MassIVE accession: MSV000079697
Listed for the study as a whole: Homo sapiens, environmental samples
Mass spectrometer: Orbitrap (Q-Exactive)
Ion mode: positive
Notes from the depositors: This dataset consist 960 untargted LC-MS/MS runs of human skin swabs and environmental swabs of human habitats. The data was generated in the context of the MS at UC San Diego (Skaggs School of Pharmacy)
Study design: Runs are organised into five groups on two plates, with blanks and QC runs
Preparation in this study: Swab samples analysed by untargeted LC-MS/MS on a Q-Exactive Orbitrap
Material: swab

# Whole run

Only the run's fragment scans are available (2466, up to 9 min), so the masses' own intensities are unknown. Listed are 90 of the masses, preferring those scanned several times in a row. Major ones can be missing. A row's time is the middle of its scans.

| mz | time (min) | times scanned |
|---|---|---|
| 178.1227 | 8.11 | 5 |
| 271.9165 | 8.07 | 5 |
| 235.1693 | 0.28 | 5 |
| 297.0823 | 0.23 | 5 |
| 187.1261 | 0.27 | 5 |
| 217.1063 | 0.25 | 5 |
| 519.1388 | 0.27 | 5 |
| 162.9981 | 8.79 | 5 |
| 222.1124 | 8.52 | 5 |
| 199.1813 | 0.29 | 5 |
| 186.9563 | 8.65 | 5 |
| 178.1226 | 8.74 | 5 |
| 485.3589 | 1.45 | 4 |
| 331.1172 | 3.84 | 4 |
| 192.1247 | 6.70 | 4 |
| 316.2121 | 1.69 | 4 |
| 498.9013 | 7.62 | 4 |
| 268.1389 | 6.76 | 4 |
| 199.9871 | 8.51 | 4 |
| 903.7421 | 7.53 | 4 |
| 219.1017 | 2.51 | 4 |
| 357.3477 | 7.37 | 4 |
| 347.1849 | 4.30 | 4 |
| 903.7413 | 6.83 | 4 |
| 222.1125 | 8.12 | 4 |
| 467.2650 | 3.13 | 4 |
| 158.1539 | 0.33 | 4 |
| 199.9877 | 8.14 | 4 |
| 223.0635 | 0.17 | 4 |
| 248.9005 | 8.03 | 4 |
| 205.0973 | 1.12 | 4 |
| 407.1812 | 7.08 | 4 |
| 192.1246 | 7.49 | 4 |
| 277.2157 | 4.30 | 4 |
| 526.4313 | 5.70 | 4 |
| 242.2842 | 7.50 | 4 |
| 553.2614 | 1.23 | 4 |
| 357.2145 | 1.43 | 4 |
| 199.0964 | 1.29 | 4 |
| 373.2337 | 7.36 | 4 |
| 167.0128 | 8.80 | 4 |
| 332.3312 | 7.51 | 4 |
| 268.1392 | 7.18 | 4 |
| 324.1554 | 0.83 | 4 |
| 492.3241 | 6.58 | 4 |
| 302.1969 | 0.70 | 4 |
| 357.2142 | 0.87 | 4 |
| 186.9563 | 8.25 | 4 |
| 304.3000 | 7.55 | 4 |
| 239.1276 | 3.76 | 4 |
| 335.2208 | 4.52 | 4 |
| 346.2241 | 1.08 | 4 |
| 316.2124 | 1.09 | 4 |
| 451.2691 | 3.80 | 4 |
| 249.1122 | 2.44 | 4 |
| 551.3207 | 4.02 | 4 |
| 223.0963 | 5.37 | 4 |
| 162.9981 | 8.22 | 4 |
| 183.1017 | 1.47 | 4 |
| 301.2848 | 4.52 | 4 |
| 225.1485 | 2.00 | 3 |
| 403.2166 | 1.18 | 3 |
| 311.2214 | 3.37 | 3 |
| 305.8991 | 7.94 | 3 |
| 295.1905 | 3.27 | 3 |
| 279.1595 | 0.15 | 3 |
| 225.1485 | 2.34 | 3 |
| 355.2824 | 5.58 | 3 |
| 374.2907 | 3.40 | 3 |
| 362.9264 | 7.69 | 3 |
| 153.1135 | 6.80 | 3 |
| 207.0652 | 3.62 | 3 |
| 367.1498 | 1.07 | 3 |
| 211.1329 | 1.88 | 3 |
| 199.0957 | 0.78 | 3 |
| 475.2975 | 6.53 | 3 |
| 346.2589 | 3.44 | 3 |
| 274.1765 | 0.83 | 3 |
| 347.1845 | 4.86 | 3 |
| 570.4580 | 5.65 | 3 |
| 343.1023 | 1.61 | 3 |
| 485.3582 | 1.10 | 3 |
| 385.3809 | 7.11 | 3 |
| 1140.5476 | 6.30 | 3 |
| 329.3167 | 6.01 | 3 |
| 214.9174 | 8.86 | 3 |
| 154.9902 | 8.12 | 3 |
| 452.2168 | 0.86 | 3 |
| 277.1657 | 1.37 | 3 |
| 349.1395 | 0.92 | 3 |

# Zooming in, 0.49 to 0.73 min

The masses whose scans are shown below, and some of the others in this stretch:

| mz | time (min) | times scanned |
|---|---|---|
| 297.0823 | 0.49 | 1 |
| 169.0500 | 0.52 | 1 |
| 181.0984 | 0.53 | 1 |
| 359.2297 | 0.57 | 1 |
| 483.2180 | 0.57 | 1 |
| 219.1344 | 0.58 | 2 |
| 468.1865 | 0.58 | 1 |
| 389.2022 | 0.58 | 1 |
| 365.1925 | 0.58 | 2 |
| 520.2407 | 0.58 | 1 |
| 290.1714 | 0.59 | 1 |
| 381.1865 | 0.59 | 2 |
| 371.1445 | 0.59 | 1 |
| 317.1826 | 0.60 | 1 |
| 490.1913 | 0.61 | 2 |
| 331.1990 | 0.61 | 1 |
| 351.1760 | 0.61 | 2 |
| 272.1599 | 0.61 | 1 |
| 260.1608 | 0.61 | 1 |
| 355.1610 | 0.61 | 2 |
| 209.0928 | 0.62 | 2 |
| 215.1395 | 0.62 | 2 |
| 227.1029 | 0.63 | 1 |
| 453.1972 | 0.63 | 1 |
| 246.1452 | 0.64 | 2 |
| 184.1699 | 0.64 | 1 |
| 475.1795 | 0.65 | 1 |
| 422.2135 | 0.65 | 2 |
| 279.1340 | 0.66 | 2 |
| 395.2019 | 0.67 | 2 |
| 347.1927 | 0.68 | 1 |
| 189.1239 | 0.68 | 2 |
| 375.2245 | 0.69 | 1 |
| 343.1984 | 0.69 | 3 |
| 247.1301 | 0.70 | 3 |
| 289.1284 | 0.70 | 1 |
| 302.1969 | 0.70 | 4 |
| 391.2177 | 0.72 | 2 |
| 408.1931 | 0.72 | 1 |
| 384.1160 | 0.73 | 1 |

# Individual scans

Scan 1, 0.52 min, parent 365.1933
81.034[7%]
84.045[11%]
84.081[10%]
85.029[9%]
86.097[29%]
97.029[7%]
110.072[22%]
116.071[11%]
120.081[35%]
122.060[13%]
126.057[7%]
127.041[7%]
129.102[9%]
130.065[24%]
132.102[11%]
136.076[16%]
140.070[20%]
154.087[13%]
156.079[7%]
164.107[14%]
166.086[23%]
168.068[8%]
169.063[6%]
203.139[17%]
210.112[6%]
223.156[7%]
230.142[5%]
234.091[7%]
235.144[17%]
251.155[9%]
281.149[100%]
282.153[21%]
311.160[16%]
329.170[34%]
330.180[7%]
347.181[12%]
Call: Likely formula C15H28N2O8 ([M+H]+, ion C15H29N2O8+). This scan alone may not settle the call. Confidence 0.73.
Assigned peaks:
- 81.034 C5H5O+
- 84.045 C4H6NO+
- 84.081 C5H10N+
- 85.029 C4H5O2+
- 86.097 C5H12N+
- 97.029 C5H5O2+
- 116.071 C5H10NO2+
- 120.081 C8H10N+
- 122.060 C7H8NO+
- 129.102 C6H13N2O+
- 130.065 C9H8N+
- 132.102 C6H14NO2+
- 136.076 C8H10NO+
- 140.070 C7H10NO2+
- 154.087 C8H12NO2+
- 164.107 C10H14NO+
- 166.086 C9H12NO2+
- 203.139 C9H19N2O3+
- 235.144 C13H19N2O2+
- 281.149 C14H21N2O4+
- 311.160 C15H23N2O5+ (3 H2O lost)
- 329.170 C15H25N2O6+ (2 H2O lost)
- 347.181 C15H27N2O7+ (H2O lost)

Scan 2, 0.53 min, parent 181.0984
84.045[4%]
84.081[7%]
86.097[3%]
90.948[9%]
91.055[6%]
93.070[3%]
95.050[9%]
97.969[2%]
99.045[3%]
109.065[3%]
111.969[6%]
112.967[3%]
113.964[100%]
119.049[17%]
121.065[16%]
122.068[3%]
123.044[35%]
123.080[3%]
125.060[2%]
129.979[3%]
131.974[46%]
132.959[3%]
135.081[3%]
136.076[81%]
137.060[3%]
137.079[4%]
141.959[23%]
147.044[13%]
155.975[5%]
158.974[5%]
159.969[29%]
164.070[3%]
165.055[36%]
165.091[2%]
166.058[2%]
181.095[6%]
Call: Ion formula probably C9H13N2O2+. Some main peaks are unassigned, so the spectrum may be mixed.

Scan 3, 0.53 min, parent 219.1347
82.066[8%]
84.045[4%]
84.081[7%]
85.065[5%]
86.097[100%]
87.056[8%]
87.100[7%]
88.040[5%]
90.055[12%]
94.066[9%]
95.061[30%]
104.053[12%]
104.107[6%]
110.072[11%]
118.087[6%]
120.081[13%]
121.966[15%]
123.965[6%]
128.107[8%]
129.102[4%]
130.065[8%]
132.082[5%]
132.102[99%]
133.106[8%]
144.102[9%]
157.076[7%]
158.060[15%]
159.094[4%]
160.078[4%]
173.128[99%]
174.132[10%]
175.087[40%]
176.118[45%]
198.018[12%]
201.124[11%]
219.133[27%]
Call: Tentatively Serylleucine, CC(C)CC(NC(=O)C(N)CO)C(=O)O or a related isomer (C9H18N2O4, [M+H]+). Confidence 0.50. Likely class: Carboxylic acids and derivatives.
Assigned peaks:
- 82.066 C5H8N+
- 84.045 C4H6NO+
- 84.081 C5H10N+
- 85.065 C5H9O+
- 86.097 C5H12N+
- 87.056 C3H7N2O+
- 88.040 C3H6NO2+
- 90.055 C3H8NO2+
- 94.066 C6H8N+
- 95.061 C5H7N2+
- 104.107 C5H14NO+
- 118.087 C5H12NO2+
- 120.081 C8H10N+
- 128.107 C7H14NO+ (C2H5NO3 lost)
- 129.102 C6H13N2O+ (C3H6O3 lost)
- 130.065 C9H8N+
- 132.102 C6H14NO2+ (C3H5NO2 lost)
- 144.102 C7H14NO2+ (C2H5NO2 lost)
- 173.128 C8H17N2O2+ (CH2O2 lost)
- 201.124 C9H17N2O3+ (H2O lost)
- 219.133 precursor

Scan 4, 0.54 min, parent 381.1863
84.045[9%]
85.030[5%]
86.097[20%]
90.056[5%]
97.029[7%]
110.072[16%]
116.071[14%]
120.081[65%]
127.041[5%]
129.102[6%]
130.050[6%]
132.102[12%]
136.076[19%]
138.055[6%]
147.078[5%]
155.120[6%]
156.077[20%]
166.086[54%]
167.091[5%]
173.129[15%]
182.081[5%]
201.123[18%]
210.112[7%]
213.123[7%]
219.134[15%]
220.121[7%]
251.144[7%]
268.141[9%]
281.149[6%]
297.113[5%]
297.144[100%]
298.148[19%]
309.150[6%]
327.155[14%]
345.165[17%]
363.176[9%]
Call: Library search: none. No formula scored well. Neutral losses: 2 H2O to 345.165, 3 H2O to 327.155, C6H10O5 to 219.134, C6H12O6 to 201.123. Fragments with one fitting formula: 173.129 C8H17N2O2+, 156.077 C6H10N3O2+, 138.055 C7H8NO2+, 136.076 C8H10NO+, 132.102 C6H14NO2+, 130.050 C5H8NO3+, 129.102 C6H13N2O+, 120.081 C8H10N+, 116.071 C5H10NO2+, 110.072 C5H8N3+, 97.029 C5H5O2+, 86.097 C5H12N+, 84.045 C4H6NO+. Commonly read as 136.076 (tyrosine immonium), 120.081 (phenylalanine immonium), 110.072 (histidine immonium), though other structures fit.

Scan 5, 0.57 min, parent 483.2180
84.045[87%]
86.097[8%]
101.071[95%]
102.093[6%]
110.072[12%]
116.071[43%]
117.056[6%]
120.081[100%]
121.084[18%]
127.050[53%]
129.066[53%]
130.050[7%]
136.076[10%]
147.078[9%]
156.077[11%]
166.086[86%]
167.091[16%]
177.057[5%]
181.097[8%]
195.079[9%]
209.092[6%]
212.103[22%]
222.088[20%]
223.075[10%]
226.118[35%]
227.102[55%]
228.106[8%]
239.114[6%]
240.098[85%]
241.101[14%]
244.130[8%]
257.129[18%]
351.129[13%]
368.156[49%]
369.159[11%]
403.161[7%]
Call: Likely formula C20H30N6O8 ([M+H]+, ion C20H31N6O8+). Confidence 0.89.
Ranked candidates for C20H30N6O8 [M+H]+:
- 0.20 NC(=O)CCC(NC(=O)C1CCC(=O)N1)C(=O)NC(CCC(N)=O)C(=O)N1CCCC1C(=O)O (in silico)
- 0.80 not listed
Assigned peaks:
- 84.045 C4H6NO+
- 86.097 C5H12N+
- 101.071 C4H9N2O+
- 110.072 C5H8N3+
- 116.071 C5H10NO2+
- 120.081 C8H10N+
- 127.050 C5H7N2O2+
- 129.066 C5H9N2O2+
- 130.050 C5H8NO3+
- 136.076 C8H10NO+
- 156.077 C6H10N3O2+
- 166.086 C9H12NO2+
- 181.097 C9H13N2O2+
- 209.092 C10H13N2O3+
- 212.103 C9H14N3O3+
- 222.088 C10H12N3O3+
- 223.075 C15H11O2+
- 226.118 C10H16N3O3+
- 227.102 C10H15N2O4+
- 239.114 C10H15N4O3+
- 240.098 C10H14N3O4+
- 244.130 C10H18N3O4+
- 257.129 C15H17N2O2+
- 351.129 C15H19N4O6+
- 368.156 C15H22N5O6+
- 403.161 C19H23N4O6+

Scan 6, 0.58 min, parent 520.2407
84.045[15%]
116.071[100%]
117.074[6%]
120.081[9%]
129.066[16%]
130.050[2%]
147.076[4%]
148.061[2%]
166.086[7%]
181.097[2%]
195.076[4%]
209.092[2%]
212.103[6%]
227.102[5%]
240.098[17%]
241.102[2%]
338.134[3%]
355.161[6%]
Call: Likely formula C24H33N5O8 ([M+H]+, ion C24H34N5O8+). Confidence 0.74.
Assigned peaks:
- 84.045 C4H6NO+
- 116.071 C5H10NO2+
- 120.081 C8H10N+
- 129.066 C5H9N2O2+
- 166.086 C9H12NO2+
- 212.103 C9H14N3O3+
- 227.102 C10H15N2O4+
- 240.098 C10H14N3O4+
- 355.161 C15H23N4O6+

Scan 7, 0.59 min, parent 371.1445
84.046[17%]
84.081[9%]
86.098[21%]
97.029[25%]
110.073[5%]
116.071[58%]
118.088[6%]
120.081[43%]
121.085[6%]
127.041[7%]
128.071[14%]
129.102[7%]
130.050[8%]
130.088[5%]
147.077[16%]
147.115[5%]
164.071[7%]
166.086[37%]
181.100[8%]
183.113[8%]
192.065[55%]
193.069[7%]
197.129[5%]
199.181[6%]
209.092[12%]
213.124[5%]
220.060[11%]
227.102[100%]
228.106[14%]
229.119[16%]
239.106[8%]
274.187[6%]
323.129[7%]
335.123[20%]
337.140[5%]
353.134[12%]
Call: Ion formula probably C16H23N2O8+. Confidence 0.50.
Assigned peaks:
- 84.081 C5H10N+
- 97.029 C5H5O2+
- 116.071 C5H10NO2+
- 120.081 C8H10N+
- 128.071 C6H10NO2+
- 129.102 C6H13N2O+
- 130.050 C5H8NO3+
- 147.077 C5H11N2O3+
- 164.071 C9H10NO2+
- 166.086 C9H12NO2+
- 183.113 C9H15N2O2+
- 192.065 C10H10NO3+
- 197.129 C10H17N2O2+
- 209.092 C10H13N2O3+
- 213.124 C10H17N2O3+
- 220.060 C11H10NO4+
- 227.102 C10H15N2O4+
- 229.119 C10H17N2O4+
- 335.123 C16H19N2O6+ (2 H2O lost)
- 353.134 C16H21N2O7+ (H2O lost)

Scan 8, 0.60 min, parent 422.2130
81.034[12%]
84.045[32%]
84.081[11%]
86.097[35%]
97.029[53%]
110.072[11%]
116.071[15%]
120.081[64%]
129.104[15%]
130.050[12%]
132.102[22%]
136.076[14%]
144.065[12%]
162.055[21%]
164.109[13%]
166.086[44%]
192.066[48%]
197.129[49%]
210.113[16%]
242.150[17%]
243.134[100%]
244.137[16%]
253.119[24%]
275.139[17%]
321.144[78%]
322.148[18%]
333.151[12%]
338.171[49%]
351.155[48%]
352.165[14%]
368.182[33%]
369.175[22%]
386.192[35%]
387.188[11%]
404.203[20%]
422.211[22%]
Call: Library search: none. Candidate ion formulas, none certain: C17H32N3O9+, score 0.46. Neutral losses: H2O to 404.203, 2 H2O to 386.192, 3 H2O to 368.182, C6H12O6 to 242.150. Fragments with one fitting formula: 144.065 C6H10NO3+, 136.076 C8H10NO+, 132.102 C6H14NO2+, 130.050 C5H8NO3+, 120.081 C8H10N+, 116.071 C5H10NO2+, 97.029 C5H5O2+, 86.097 C5H12N+, 84.081 C5H10N+, 84.045 C4H6NO+, 81.034 C5H5O+. Commonly read as 120.081 (phenylalanine immonium), 86.097 (leucine or isoleucine immonium), 84.045 (glutamate or glutamine fragment), though other structures fit.

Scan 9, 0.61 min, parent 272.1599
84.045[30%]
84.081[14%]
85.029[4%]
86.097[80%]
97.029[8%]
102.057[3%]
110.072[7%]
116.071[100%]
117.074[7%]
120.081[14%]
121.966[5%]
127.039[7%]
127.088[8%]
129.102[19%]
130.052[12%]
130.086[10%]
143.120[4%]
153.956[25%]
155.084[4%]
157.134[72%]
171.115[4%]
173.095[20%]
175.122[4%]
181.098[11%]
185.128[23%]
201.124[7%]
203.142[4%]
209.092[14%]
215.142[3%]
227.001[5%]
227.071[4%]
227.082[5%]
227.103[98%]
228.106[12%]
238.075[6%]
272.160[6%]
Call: Likely formula C12H21N3O4 ([M+H]+, ion C12H22N3O4+). Confidence 0.82.
Assigned peaks:
- 84.045 C4H6NO+
- 84.081 C5H10N+
- 85.029 C4H5O2+
- 86.097 C5H12N+
- 97.029 C5H5O2+
- 110.072 C5H8N3+
- 116.071 C5H10NO2+
- 120.081 C8H10N+
- 127.039 C6H7O3+
- 129.102 C6H13N2O+
- 130.086 C6H12NO2+
- 157.134 C8H17N2O+
- 173.095 C10H11N3+•
- 181.098 C9H13N2O2+ (C3H9NO2 lost)
- 185.128 C9H17N2O2+ (C3H5NO2 lost)
- 201.124 C9H17N2O3+ (C3H5NO lost)
- 209.092 C10H13N2O3+
- 227.103 C10H15N2O4+ (C2H7N lost)
- 272.160 precursor

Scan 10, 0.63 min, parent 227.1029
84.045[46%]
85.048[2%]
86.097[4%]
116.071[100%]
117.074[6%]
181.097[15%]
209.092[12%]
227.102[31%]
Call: PyroGlu-Pro, C10H14N2O4, [M+H]+, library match (level 2). SMILES O=C1CCC(C(=O)N2CCCC2C(=O)O)N1. Class: Organic acids and derivatives / Carboxylic acids and derivatives.
Assigned peaks:
- 84.045 C4H6NO+ from *C1CCC(=O)N1
- 86.097 C5H12N+
- 116.071 C5H10NO2+
- 181.097 C9H13N2O2+ (CH2O2 lost)
- 209.092 C10H13N2O3+ (H2O lost)
- 227.102 precursor

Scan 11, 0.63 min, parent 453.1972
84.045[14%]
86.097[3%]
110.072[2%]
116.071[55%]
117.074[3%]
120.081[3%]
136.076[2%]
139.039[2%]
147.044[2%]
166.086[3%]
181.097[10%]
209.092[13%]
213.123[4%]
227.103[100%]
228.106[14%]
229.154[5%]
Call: Appears at about the same time as scan 10, and together they fit one molecule, C10H14N2O4, as [M+H]+ there and [2M+H]+ here. That would make the ion C20H29N4O8+.
Assigned peaks:
- 84.045 C4H6NO+
- 116.071 C5H10NO2+
- 181.097 C9H13N2O2+
- 209.092 C10H13N2O3+
- 213.123 C10H17N2O3+
- 227.103 C10H15N2O4+
- 229.154 C11H21N2O3+

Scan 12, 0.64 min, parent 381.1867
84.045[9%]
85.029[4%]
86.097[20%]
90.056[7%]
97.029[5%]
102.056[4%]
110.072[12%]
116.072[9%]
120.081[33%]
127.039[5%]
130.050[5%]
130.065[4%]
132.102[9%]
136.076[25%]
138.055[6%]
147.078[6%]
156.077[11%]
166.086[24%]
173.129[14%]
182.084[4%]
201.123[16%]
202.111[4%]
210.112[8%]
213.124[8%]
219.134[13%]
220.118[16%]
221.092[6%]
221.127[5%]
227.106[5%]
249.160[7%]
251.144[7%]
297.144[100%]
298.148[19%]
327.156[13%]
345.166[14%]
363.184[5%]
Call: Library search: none. No formula scored well. Neutral losses: 2 H2O to 345.166, 3 H2O to 327.156, C6H10O5 to 219.134, C6H12O6 to 201.123. Fragments with one fitting formula: 173.129 C8H17N2O2+, 156.077 C6H10N3O2+, 136.076 C8H10NO+, 132.102 C6H14NO2+, 130.050 C5H8NO3+, 120.081 C8H10N+, 86.097 C5H12N+, 84.045 C4H6NO+. Commonly read as 136.076 (tyrosine immonium), 120.081 (phenylalanine immonium), 86.097 (leucine or isoleucine immonium), though other structures fit.

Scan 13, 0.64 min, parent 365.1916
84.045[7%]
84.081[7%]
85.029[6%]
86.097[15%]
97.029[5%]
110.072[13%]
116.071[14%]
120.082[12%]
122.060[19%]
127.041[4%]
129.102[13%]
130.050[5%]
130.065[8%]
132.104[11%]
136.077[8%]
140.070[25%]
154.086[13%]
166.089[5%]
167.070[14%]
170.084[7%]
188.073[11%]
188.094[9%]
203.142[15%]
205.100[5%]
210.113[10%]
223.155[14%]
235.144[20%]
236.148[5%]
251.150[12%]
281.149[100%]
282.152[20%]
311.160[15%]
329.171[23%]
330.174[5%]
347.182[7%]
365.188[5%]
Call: Likely formula C15H28N2O8 ([M+H]+, ion C15H29N2O8+). Confidence 0.77.
Assigned peaks:
- 84.045 C4H6NO+
- 84.081 C5H10N+
- 85.029 C4H5O2+
- 86.097 C5H12N+
- 97.029 C5H5O2+
- 116.071 C5H10NO2+
- 122.060 C7H8NO+
- 129.102 C6H13N2O+
- 130.050 C5H8NO3+
- 130.065 C9H8N+
- 140.070 C7H10NO2+
- 154.086 C8H12NO2+
- 167.070 C9H11O3+
- 235.144 C13H19N2O2+
- 251.150 C11H23O6+
- 281.149 C14H21N2O4+
- 311.160 C15H23N2O5+ (3 H2O lost)
- 329.171 C15H25N2O6+ (2 H2O lost)
- 347.182 C15H27N2O7+ (H2O lost)

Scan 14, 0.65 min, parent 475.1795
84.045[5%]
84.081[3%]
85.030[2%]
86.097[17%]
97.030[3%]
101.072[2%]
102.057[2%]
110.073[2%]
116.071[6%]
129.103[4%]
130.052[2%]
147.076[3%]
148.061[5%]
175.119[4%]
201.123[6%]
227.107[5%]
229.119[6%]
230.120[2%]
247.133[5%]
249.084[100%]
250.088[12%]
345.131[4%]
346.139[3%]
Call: Elutes with scan 10, and the two masses fit one molecule, C10H14N2O4, as [M+H]+ there and [2M+Na]+ here. Going by this scan only: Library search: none. No formula scored well. Fragments with one fitting formula: 116.071 C5H10NO2+, 86.097 C5H12N+, 84.045 C4H6NO+. Commonly read as 86.097 (leucine or isoleucine immonium), though other structures fit.

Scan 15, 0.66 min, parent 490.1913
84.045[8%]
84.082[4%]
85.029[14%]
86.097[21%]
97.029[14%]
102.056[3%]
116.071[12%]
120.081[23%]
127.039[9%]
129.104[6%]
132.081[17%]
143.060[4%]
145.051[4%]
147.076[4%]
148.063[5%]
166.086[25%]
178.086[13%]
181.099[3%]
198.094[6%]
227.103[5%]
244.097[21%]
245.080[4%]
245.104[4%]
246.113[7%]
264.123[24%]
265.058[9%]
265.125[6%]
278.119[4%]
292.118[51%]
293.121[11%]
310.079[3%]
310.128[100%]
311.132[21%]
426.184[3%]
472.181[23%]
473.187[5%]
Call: Likely formula C21H31NO12 ([M+H]+, ion C21H32NO12+). Confidence 0.96.
Ranked candidates for C21H31NO12 [M+H]+:
- 0.19 O=C(O)C(Cc1ccccc1)NCC1(O)OCC(O)C(OC2OC(CO)C(O)C(O)C2O)C1O
- 0.05 O=C(O)C(Cc1ccccc1)NCC1(O)OC(CO)C(OC2OC(CO)C(O)C(O)C2O)C1O (in silico)
- 0.76 not listed
Assigned peaks:
- 84.045 C4H6NO+
- 85.029 C4H5O2+
- 86.097 C5H12N+
- 97.029 C5H5O2+
- 116.071 C5H10NO2+
- 120.081 C8H10N+
- 127.039 C6H7O3+
- 132.081 C9H10N+
- 166.086 C9H12NO2+
- 178.086 C10H12NO2+
- 244.097 C14H14NO3+
- 246.113 C14H16NO3+
- 264.123 C14H18NO4+
- 292.118 C15H18NO5+
- 310.128 C15H20NO6+
- 472.181 C21H30NO11+ (H2O lost)

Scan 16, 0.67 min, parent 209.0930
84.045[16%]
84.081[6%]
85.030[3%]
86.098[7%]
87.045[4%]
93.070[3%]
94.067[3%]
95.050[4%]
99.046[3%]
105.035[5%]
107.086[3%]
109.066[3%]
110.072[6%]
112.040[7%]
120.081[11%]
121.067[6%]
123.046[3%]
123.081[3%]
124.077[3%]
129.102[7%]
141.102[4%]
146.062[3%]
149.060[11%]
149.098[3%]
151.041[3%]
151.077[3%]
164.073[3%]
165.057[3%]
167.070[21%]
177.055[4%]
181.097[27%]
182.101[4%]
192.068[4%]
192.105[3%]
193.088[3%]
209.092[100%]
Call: Ion formula probably C10H13N2O3+. Confidence 0.82.
Ranked candidates for C10H12N2O3 [M+H]+:
- 0.20 Allobarbital, C=CCC1(CC=C)C(=O)NC(=O)NC1=O
- 0.80 not listed
Assigned peaks:
- 84.045 C4H6NO+
- 84.081 C5H10N+
- 87.045 C4H7O2+
- 93.070 C7H9+
- 95.050 C6H7O+
- 107.086 C8H11+
- 112.040 C5H6NO2+ (C5H7NO lost)
- 120.081 C8H10N+ (C2H3NO3 lost)
- 149.060 C9H9O2+ (CH4N2O lost)
- 167.070 C9H11O3+ (CH2N2 lost)
- 181.097 C9H13N2O2+ (CO lost)
- 209.092 precursor

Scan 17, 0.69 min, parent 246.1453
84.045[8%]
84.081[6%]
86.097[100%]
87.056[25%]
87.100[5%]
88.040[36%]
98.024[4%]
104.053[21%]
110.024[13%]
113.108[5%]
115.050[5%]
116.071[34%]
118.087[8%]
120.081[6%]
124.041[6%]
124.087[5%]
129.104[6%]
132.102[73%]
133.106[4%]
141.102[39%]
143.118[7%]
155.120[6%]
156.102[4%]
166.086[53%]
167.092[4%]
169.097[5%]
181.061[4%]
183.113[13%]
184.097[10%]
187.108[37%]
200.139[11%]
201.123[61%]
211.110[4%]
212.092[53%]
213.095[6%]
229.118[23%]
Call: Likely formula C10H19N3O4 ([M+H]+, ion C10H20N3O4+). Confidence 0.97. Likely class: Carboxylic acids and derivatives.
Ranked candidates for C10H19N3O4 [M+H]+:
- 0.12 Asn-Leu, CC(C)CC(NC(=O)C(N)CC(N)=O)C(=O)O
- 0.04 Asparaginyl-Isoleucine, CCC(C)C(NC(=O)C(N)CC(N)=O)C(=O)O
- 0.84 not listed
Assigned peaks:
- 84.045 C4H6NO+
- 84.081 C5H10N+
- 86.097 C5H12N+
- 87.056 C3H7N2O+
- 88.040 C3H6NO2+
- 98.024 C4H4NO2+
- 110.024 C5H4NO2+
- 113.108 C6H13N2+
- 115.050 C4H7N2O2+
- 116.071 C5H10NO2+
- 118.087 C5H12NO2+
- 120.081 C8H10N+
- 124.087 C6H10N3+
- 132.102 C6H14NO2+
- 141.102 C7H13N2O+
- 143.118 C7H15N2O+
- 156.102 C8H14NO2+ (C2H6N2O2 lost)
- 166.086 C9H12NO2+
- 169.097 C8H13N2O2+ (C2H7NO2 lost)
- 183.113 C9H15N2O2+ (CH5NO2 lost)
- 184.097 C9H14NO3+ (CH6N2O lost)
- 187.108 C8H15N2O3+ (C2H5NO lost)
- 200.139 C9H18N3O2+ (CH2O2 lost)
- 201.123 C9H17N2O3+ (CH3NO lost)
- 229.118 C10H17N2O4+ (NH3 lost)

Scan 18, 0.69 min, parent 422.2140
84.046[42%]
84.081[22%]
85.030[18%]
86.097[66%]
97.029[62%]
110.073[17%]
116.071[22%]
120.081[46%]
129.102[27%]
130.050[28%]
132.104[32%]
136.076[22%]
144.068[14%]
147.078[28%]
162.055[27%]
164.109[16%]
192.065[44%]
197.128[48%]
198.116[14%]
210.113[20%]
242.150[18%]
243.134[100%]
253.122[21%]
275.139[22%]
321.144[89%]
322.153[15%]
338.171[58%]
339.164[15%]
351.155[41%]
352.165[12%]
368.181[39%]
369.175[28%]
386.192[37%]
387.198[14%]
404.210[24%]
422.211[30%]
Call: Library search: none. No formula scored well. Neutral losses: 2 H2O to 386.192, C6H12O6 to 242.150. Fragments with one fitting formula: 136.076 C8H10NO+, 130.050 C5H8NO3+, 129.102 C6H13N2O+, 120.081 C8H10N+, 116.071 C5H10NO2+, 97.029 C5H5O2+, 86.097 C5H12N+, 84.081 C5H10N+. Commonly read as 136.076 (tyrosine immonium), 120.081 (phenylalanine immonium), 86.097 (leucine or isoleucine immonium), though other structures fit.

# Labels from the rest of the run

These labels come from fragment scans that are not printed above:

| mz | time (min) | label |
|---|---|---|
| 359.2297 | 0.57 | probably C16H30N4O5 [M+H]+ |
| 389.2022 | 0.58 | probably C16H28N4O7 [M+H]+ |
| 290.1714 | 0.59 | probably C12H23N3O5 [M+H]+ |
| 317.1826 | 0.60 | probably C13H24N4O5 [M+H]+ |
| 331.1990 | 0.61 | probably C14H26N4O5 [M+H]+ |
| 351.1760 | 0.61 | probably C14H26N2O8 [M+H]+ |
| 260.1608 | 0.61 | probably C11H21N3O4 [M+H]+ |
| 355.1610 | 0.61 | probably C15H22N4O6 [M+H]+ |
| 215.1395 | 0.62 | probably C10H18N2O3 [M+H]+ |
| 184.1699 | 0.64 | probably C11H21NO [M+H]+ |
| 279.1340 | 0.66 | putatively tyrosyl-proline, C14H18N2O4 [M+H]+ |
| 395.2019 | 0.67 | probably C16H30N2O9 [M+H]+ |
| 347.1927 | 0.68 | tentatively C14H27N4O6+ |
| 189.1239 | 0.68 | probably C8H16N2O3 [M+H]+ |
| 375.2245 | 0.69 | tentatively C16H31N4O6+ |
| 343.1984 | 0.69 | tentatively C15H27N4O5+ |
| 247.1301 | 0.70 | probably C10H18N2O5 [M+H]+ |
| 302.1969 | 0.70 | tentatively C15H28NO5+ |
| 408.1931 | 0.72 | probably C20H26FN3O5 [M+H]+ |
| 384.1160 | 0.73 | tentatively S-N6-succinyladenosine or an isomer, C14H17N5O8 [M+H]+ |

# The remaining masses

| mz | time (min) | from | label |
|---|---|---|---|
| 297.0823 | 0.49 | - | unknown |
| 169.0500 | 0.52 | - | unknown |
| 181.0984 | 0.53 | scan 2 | tentatively C9H13N2O2+ (the spectrum may be mixed) |
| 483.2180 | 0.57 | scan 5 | probably C20H30N6O8 [M+H]+ |
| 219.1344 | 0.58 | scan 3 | tentatively Serylleucine or an isomer, C9H18N2O4 [M+H]+ |
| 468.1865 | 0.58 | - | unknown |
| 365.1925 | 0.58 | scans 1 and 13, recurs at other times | probably C15H28N2O8 [M+H]+ (perhaps background, or a peak's tail) |
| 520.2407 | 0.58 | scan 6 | probably C24H33N5O8 [M+H]+ |
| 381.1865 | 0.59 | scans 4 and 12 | unknown |
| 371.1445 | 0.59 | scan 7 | tentatively C16H23N2O8+ |
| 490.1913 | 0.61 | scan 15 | probably C21H31NO12 [M+H]+ |
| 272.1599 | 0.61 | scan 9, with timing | probably [M+H-H2O]+ of the molecule that gives 290.1714 (C12H23N3O5) |
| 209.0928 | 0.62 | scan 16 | tentatively C10H13N2O3+ |
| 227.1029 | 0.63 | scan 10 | putatively PyroGlu-Pro, C10H14N2O4 [M+H]+ |
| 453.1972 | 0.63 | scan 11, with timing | probably [2M+H]+ of the molecule that gives 227.1029 (putatively PyroGlu-Pro) |
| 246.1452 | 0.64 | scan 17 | probably C10H19N3O4 [M+H]+ |
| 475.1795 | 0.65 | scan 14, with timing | probably [2M+Na]+ of the molecule that gives 227.1029 (putatively PyroGlu-Pro) |
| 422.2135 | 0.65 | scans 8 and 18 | unknown |
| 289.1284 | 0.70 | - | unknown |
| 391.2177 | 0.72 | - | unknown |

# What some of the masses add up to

- At 0.59 min, 2 masses probably come from one molecule, C12H23N3O5: 290.1714 [M+H]+ and 272.1599 [M+H-H2O]+.
- At 0.63 min, 3 masses probably come from one molecule, putatively PyroGlu-Pro (C10H14N2O4): 227.1029 [M+H]+, 453.1972 [2M+H]+ and 475.1795 [2M+Na]+.